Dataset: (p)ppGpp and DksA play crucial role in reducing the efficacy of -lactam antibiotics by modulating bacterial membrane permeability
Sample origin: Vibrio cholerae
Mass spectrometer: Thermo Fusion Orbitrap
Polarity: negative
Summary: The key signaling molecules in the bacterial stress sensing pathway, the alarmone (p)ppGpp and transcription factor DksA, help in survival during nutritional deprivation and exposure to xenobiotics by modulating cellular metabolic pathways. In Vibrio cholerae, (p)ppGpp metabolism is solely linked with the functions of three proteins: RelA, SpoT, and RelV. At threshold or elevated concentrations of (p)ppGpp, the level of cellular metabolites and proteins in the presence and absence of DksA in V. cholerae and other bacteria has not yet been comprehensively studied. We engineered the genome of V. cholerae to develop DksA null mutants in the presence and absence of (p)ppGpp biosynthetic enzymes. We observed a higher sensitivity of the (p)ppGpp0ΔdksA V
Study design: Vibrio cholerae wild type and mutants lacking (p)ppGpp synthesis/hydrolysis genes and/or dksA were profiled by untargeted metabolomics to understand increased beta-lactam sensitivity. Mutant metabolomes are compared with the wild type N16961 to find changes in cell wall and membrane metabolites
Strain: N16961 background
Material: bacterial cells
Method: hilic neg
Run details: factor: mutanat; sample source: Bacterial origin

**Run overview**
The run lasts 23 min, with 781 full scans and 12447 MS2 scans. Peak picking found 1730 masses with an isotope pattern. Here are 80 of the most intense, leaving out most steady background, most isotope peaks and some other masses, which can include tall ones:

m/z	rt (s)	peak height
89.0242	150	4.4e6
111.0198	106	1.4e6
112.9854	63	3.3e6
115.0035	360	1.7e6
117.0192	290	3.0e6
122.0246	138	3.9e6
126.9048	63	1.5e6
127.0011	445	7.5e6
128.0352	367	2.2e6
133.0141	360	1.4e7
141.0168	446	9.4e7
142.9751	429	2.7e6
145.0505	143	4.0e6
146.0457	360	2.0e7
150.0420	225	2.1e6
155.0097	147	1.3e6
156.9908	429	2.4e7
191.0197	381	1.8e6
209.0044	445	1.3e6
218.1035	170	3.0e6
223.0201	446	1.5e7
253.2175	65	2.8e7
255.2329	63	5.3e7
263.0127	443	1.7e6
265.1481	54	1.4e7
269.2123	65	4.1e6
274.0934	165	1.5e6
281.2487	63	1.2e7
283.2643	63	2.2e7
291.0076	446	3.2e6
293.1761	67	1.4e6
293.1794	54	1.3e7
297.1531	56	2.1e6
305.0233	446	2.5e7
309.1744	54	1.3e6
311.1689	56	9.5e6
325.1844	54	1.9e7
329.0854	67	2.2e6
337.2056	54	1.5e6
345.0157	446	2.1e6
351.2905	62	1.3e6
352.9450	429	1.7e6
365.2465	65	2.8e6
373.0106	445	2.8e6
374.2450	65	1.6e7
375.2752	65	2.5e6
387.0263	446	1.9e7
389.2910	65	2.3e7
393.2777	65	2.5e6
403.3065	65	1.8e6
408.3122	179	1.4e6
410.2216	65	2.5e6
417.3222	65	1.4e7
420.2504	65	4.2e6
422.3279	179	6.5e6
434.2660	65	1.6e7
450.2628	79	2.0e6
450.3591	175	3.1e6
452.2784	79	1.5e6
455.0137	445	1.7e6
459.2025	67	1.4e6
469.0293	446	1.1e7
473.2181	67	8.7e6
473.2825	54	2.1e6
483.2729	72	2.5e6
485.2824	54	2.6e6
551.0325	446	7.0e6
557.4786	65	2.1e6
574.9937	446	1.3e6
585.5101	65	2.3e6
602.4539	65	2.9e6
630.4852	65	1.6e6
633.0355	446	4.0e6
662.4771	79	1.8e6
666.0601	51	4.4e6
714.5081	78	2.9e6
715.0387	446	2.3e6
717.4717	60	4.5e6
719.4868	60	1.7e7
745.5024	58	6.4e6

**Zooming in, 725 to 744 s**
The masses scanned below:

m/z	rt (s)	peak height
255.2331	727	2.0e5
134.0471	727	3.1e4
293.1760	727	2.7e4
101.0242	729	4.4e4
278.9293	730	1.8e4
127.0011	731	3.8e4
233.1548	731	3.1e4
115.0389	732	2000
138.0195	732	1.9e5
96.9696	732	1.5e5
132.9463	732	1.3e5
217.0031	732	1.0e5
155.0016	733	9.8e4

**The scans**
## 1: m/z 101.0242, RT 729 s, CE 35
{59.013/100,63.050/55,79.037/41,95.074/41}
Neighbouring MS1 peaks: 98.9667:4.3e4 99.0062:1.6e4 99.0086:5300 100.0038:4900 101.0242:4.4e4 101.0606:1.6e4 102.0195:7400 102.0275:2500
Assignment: Ion formula C4H5O3-; adduct and structure open. A better scan would help confirm this. Much of the strong signal is not assigned to this ion.

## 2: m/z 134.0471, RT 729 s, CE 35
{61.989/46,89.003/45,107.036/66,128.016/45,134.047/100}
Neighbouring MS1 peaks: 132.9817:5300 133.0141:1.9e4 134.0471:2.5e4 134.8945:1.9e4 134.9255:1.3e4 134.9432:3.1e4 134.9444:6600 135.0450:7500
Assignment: Ion formula C5H4N5-; adduct and structure open. A better scan would help confirm this.

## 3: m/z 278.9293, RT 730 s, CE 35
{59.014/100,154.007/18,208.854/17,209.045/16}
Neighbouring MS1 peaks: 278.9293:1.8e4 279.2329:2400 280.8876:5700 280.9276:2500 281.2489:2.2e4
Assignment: Probably not a sample metabolite as such: salt cluster ion, C4H6O8ClNaK-. A better scan would help confirm this. (p = 0.94)

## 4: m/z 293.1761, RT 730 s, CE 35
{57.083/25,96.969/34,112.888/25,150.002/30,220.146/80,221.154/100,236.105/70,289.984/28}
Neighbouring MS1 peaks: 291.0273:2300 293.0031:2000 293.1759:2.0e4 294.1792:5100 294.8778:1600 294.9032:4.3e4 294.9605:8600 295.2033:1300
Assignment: Ion formula C17H25O4-; adduct and structure open. (p = 1.00).
Peaks:
  236.105 C13H16O4-•
  221.154 C14H21O2-
  220.146 C14H20O2-•

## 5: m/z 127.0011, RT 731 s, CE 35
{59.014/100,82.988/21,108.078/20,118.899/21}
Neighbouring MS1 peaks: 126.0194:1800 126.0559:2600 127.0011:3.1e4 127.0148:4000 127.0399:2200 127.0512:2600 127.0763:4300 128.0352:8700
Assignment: Tentative composition C3H4NaO4-. This ion alone may not settle the call. (p = 0.74).
Peaks:
  59.014 C2H3O2-

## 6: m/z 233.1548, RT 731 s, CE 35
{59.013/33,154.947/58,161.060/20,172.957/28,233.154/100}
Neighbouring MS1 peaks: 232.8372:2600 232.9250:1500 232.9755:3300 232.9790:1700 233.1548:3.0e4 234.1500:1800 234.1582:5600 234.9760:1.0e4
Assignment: Tentative composition C15H21O2-.

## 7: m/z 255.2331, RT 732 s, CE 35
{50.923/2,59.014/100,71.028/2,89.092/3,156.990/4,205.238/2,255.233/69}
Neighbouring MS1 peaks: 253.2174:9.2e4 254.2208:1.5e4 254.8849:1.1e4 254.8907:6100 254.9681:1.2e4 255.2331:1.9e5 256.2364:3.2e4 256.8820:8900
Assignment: Ion C16H31O2-, likely [M-H]- of C16H32O2; structure open. (p = 0.85).
Structure candidates for C16H32O2 [M-H]-, most likely first:
  0.13 Tetradecyl acetate, CCCCCCCCCCCCCCOC(C)=O
  0.04 tetradecan-2-yl acetate, CCCCCCCCCCCCC(C)OC(C)=O
  0.83 not listed
Peaks:
  255.233 precursor
  59.014 C2H3O2-

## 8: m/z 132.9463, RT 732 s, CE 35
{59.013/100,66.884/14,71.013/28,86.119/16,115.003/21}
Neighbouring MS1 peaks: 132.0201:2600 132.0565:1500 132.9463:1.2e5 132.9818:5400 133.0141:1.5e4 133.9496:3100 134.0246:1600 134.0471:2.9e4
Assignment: No annotation.

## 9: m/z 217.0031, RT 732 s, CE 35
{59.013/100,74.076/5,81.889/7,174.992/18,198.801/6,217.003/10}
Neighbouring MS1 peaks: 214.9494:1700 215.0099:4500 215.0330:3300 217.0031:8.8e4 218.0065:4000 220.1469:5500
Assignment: Candidate ion formulas, none certain: C4H11O6P2- 0.20. Neutral losses: C2H2O to 174.992.

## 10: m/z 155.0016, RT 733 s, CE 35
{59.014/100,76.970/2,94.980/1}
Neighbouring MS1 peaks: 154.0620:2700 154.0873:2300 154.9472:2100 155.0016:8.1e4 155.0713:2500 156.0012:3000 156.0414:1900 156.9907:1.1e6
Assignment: Tentative composition C3H7O5S-. This spectrum alone may not be enough to confirm it. (p = 0.79).
Structure candidates for C3H8O5S [M-H]-, most likely first:
  0.45 LLQ, O=S(=O)(O)CC(O)CO
  0.03 2,2-dihydroxypropane-1-sulfonic acid, CC(O)(O)CS(=O)(=O)O
  0.52 not listed
Peaks:
  59.014 C2H3O2-

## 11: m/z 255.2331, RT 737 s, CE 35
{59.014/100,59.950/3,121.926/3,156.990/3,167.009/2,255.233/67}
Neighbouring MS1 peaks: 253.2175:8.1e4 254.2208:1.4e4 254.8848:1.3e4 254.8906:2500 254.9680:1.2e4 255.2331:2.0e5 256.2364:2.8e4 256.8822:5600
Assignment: Ion C16H31O2-, likely [M-H]- of C16H32O2; structure open. (p = 0.73).
Structure candidates for C16H32O2 [M-H]-, most likely first:
  0.25 Tetradecyl acetate, CCCCCCCCCCCCCCOC(C)=O
  0.75 not listed
Peaks:
  255.233 precursor
  59.014 C2H3O2-

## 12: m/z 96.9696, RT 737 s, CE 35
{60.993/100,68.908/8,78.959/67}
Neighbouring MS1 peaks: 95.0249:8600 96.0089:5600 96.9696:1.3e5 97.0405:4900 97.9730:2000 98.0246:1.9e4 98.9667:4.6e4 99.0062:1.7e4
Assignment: Ion CH2ClO3-, likely [M-H]- of CH3ClO3; structure open. A better scan would help confirm this. (p = 0.78).
Structure candidates, most likely first:
  0.19 chloromethanetriol, OC(O)(O)Cl as [M-H]-
  0.04 Carbonic acid, O=C(O)O as [M+Cl]-
  0.77 not listed
Peaks:
  78.959 CClO2-
  60.993 CHO3-

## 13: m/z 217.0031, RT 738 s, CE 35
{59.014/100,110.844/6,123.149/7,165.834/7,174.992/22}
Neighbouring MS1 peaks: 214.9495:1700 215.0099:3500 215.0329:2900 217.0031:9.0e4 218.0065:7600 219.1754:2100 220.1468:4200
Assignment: Neutral losses: C2H2O to 174.992.

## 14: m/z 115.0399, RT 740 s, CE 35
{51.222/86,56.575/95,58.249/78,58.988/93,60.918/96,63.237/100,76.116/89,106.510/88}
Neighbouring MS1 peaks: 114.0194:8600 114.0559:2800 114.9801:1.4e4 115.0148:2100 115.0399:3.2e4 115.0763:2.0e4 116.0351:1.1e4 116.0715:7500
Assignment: Tentative composition C5H7O3-. A better scan would help confirm this. Much of the strong signal is not assigned to this ion. The spectrum may be mixed.

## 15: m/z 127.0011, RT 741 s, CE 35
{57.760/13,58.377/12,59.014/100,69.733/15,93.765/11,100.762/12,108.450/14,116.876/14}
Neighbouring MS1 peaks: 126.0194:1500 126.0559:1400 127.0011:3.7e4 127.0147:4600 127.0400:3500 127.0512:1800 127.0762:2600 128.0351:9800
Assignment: Ion C3H4NaO4-, likely [M+Na-2H]- of C3H6O4; structure open. This ion alone may not settle the call. (p = 0.77).
Peaks:
  59.014 C2H3O2-

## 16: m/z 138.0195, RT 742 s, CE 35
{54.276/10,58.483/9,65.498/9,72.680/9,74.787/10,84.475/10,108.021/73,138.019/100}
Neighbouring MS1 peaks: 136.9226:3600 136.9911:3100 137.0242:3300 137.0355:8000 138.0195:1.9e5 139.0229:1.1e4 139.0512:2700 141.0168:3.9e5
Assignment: Ion formula C6H4NO3-; adduct and structure open. A better scan would help confirm this.

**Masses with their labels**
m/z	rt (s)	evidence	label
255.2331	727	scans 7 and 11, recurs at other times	probably C16H32O2 [M-H]- (perhaps background, or a peak's tail)
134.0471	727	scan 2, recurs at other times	probably C5H4N5- (perhaps background, or a peak's tail)
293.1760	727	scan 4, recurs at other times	C17H25O4- (perhaps background, or a peak's tail)
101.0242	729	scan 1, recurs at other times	probably C4H5O3- (the spectrum may be mixed) (perhaps background, or a peak's tail)
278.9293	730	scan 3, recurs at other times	probably a salt cluster ion (perhaps background, or a peak's tail)
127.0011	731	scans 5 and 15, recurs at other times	probably C3H6O4 [M+Na-2H]- (perhaps background, or a peak's tail)
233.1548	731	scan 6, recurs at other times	tentatively C15H21O2- (perhaps background, or a peak's tail)
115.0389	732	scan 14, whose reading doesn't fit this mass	unknown
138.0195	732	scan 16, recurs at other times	probably C6H4NO3- (perhaps background, or a peak's tail)
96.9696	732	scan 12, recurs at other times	probably CH3ClO3 [M-H]- (perhaps background, or a peak's tail)
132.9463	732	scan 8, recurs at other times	unknown (perhaps background, or a peak's tail)
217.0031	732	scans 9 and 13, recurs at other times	unknown (perhaps background, or a peak's tail)
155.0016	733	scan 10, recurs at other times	tentatively C3H7O5S- (perhaps background, or a peak's tail)